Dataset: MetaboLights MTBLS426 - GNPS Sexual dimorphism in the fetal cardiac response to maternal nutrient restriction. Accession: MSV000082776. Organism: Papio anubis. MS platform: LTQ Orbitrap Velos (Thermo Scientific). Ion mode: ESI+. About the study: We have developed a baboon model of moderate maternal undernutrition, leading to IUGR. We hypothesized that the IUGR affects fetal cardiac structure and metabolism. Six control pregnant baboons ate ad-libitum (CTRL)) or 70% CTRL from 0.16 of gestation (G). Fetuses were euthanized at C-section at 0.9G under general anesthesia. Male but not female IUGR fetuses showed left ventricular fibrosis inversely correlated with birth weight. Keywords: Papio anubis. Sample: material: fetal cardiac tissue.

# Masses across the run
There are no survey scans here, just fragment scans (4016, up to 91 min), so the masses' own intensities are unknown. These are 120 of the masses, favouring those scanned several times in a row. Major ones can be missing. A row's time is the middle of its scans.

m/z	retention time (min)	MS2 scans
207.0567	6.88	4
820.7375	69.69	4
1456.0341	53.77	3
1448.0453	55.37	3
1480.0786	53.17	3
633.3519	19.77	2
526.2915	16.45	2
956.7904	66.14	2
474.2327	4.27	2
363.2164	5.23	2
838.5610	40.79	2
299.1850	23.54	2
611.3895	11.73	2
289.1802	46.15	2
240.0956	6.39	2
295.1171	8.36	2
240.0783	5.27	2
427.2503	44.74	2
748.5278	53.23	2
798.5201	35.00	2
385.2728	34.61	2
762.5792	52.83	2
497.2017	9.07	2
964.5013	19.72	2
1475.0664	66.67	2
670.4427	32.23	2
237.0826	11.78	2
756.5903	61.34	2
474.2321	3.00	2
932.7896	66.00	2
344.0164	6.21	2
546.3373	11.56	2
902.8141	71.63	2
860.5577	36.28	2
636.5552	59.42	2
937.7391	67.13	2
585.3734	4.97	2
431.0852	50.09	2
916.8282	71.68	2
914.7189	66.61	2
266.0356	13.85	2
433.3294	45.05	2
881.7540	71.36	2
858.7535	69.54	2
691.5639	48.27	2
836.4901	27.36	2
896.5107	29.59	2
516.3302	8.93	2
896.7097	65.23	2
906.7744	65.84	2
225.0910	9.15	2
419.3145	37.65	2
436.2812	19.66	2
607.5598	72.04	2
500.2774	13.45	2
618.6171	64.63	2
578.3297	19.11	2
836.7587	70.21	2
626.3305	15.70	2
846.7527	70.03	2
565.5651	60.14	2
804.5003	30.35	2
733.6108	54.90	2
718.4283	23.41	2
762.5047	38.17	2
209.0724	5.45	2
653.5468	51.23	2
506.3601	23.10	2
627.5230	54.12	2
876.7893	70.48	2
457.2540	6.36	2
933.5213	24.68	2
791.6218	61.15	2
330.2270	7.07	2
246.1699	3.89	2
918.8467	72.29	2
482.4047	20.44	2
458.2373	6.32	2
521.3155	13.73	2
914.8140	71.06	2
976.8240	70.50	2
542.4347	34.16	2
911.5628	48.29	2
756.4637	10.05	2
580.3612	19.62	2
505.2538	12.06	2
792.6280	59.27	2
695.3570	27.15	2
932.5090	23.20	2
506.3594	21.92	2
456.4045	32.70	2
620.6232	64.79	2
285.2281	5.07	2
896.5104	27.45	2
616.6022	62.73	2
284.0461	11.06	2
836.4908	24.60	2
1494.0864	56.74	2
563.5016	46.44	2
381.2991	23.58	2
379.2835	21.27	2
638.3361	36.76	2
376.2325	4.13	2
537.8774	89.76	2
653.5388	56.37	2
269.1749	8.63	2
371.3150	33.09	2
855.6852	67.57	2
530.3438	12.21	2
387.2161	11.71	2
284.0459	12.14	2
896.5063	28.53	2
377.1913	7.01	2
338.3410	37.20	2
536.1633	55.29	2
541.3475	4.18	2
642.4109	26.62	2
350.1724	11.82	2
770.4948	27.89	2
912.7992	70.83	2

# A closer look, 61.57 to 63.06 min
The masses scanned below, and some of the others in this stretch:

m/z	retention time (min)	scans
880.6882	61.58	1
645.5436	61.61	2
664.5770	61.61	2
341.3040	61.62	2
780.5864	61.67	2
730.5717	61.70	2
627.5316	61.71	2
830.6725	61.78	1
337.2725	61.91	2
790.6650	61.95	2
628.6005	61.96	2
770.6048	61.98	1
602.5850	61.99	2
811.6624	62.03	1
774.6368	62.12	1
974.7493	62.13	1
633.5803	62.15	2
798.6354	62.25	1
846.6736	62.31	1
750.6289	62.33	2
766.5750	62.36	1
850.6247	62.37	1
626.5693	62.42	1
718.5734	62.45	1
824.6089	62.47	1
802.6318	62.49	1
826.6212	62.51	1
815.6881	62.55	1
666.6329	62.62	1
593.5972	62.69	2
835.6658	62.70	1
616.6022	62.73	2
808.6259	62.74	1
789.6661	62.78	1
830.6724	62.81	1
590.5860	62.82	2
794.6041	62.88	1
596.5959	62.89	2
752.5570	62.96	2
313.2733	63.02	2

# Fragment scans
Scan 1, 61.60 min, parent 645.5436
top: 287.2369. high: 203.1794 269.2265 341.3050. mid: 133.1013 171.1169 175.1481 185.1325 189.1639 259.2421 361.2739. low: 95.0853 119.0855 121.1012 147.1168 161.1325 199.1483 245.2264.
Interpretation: Likely formula C41H72O5 ([M+H]+, ion C41H73O5+). Class: Glycerolipids.

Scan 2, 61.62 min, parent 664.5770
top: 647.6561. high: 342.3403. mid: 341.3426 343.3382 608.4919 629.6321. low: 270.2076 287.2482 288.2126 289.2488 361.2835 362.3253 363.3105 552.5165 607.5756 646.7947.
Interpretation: Tentative composition C41H76NO5+. What was isolated is the M+2 isotope of that ion.

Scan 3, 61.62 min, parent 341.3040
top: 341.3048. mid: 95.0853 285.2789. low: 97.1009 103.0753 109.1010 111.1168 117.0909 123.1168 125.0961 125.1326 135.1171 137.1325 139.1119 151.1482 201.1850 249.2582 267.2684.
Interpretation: Probably MG 18:0, C21H42O4, as [M+H-H2O]+.

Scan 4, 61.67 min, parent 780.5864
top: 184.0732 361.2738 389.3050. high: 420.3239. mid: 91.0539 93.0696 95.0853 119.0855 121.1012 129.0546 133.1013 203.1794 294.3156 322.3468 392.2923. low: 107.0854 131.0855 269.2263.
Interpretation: Assigned product ions: 389.3050 C25H41O3+, 361.2738 C23H37O3+, 322.3468 C22H44N+, 203.1794 C15H23+, 184.0732 C5H15NO4P+, 119.0855 C9H11+. Ion formula C45H83NO7P+; adduct and structure open. Class: Glycerophospholipids.

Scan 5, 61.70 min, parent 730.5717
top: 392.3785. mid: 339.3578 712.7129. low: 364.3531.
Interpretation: Ion formula C41H81NO7P+; adduct and structure open. A better scan would help confirm this. Much of the strong signal is not assigned to this ion.

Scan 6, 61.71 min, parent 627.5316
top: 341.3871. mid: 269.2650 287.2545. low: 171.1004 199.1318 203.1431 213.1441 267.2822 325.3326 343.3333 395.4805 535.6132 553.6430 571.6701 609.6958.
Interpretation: Ion formula C41H71O4+; adduct and structure open. A better scan would help confirm this. Much of the strong signal is not assigned to this ion.

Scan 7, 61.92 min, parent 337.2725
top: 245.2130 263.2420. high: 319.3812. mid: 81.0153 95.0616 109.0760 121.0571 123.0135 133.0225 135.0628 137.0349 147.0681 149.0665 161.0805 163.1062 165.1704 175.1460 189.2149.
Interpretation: Tentative composition C21H37O3+. Much of the strong signal is not assigned to this ion.

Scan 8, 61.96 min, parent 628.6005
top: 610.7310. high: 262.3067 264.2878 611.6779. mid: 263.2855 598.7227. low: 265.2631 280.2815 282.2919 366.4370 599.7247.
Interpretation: Ion formula C42H78NO2+; adduct and structure open. A better scan would help confirm this. Much of the strong signal is not assigned to this ion.

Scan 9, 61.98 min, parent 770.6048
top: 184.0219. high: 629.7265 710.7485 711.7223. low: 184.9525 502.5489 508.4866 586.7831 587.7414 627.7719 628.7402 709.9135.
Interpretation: Tentative composition C44H85NO7P+. Much of the strong signal is not assigned to this ion.

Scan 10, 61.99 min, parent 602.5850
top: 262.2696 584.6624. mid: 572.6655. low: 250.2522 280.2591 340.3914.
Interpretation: Tentative composition C40H76NO2+. Much of the strong signal is not assigned to this ion.

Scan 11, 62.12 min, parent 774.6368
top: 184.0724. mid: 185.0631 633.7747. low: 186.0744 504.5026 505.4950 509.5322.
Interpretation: Level 3: PC O-36:1 | C44H88NO7P | [M+H]+.

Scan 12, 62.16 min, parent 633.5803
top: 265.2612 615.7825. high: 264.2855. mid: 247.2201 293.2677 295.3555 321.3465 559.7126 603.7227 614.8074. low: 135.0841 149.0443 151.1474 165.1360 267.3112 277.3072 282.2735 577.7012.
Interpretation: Tentative composition C41H77O4+. A better scan would help confirm this. Much of the strong signal is not assigned to this ion.

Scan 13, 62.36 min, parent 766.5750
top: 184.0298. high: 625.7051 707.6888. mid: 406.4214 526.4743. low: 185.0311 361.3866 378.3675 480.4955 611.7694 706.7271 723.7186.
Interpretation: Tentative composition C44H81NO7P+. Class: Glycerophospholipids.

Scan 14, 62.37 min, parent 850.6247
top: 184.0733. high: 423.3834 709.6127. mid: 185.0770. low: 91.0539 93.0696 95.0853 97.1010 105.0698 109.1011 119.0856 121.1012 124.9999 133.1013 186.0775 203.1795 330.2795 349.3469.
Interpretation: Ion formula C49H89NO8P+; adduct and structure open. Class: Glycerophospholipids.

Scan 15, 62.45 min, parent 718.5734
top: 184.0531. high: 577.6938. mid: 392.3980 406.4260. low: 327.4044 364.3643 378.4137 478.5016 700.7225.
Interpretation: Probably PC O-32:1, C40H80NO7P, as [M+H]+.

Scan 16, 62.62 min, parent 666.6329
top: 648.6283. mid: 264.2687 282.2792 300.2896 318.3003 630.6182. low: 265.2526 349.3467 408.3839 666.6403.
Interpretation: Fragments: 648.6283 C42H82NO3+, 318.3003 C18H40NO3+, 300.2896 C18H38NO2+, 282.2792 C18H36NO+. A weak lead: Cer 42:1;O3, C42H83NO4, [M+H]+.

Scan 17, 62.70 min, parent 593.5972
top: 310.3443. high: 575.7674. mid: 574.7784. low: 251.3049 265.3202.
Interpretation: Tentative composition C38H77N2O2+. A better scan would help confirm this.

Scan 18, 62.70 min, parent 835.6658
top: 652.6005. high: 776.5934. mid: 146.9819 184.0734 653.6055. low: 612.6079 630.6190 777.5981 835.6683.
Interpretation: Assigned product ions: 776.5934 C44H84NNaO6P+, 146.9819 C2H5NaO4P+. Likely formula C47H93N2O6P ([M+Na]+, ion C47H93N2NaO6P+). Class: Sphingolipids.

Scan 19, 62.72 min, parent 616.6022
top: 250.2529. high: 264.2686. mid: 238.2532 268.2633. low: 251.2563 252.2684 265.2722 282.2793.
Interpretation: [M+H-H2O]+ of Cer 41:2;O2, C41H79NO3 (rule-based lipid annotation).

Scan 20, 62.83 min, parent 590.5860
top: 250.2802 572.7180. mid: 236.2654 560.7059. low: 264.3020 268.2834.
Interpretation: Ion formula C39H76NO2+; adduct and structure open. A better scan would help confirm this. Much of the strong signal is not assigned to this ion.

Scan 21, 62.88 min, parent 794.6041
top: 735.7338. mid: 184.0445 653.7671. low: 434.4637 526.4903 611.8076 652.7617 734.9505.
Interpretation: Tentative composition C46H85NO7P+. Much of the strong signal is not assigned to this ion.

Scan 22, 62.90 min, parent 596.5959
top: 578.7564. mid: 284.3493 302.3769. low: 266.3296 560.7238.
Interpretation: Tentative composition C38H78NO3+. Much of the strong signal is not assigned to this ion.

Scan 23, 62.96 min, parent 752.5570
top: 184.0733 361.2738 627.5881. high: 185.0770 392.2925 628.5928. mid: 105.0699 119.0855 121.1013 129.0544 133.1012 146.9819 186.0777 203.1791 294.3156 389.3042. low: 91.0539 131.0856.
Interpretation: Peaks explained: 361.2738 C23H37O3+, 294.3156 C20H40N+, 184.0733 C5H15NO4P+. Ion formula C43H79NO7P+; adduct and structure open. Class: Glycerophospholipids.

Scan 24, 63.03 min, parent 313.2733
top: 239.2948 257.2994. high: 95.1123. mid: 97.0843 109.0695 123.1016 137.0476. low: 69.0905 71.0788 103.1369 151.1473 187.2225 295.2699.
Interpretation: Ion formula C19H37O3+; adduct and structure open. A better scan would help confirm this. Much of the strong signal is not assigned to this ion.

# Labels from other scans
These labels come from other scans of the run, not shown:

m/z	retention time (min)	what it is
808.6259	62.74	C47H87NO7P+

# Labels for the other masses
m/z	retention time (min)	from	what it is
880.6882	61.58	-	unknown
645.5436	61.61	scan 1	probably C41H72O5 [M+H]+
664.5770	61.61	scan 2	perhaps an isotope peak of C41H76NO5+
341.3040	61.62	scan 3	likely MG 18:0, C21H42O4 [M+H-H2O]+
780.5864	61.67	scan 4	C45H83NO7P+
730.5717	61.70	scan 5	probably C41H81NO7P+ (the spectrum may be mixed)
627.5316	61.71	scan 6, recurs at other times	probably C41H71O4+ (the spectrum may be mixed) (perhaps background, or a peak's tail)
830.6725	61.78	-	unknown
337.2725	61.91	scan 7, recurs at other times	tentatively C21H37O3+ (the spectrum may be mixed) (perhaps background, or a peak's tail)
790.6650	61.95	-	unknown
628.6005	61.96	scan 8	probably C42H78NO2+ (the spectrum may be mixed)
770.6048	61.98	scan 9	tentatively C44H85NO7P+ (the spectrum may be mixed)
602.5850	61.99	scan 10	tentatively C40H76NO2+ (the spectrum may be mixed)
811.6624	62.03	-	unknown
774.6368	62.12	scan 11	PC O-36:1, C44H88NO7P [M+H]+
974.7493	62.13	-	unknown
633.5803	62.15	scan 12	tentatively C41H77O4+ (the spectrum may be mixed)
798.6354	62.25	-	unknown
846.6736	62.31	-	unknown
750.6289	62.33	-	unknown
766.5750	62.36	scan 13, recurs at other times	tentatively C44H81NO7P+ (perhaps background, or a peak's tail)
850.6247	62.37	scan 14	C49H89NO8P+
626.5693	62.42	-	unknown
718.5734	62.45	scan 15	likely PC O-32:1, C40H80NO7P [M+H]+
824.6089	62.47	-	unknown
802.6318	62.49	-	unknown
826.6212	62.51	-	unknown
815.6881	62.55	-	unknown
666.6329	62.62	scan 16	tentatively Cer 42:1;O3, C42H83NO4 [M+H]+
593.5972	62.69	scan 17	tentatively C38H77N2O2+
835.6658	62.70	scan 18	probably C47H93N2O6P [M+Na]+
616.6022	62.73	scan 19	Cer 41:2;O2, C41H79NO3 [M+H-H2O]+
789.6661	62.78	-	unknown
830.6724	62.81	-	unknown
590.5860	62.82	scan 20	probably C39H76NO2+ (the spectrum may be mixed)
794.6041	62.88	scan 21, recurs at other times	tentatively C46H85NO7P+ (the spectrum may be mixed) (perhaps background, or a peak's tail)
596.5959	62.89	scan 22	tentatively C38H78NO3+ (the spectrum may be mixed)
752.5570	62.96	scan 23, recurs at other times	C43H79NO7P+ (perhaps background, or a peak's tail)
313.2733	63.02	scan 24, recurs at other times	probably C19H37O3+ (the spectrum may be mixed) (perhaps background, or a peak's tail)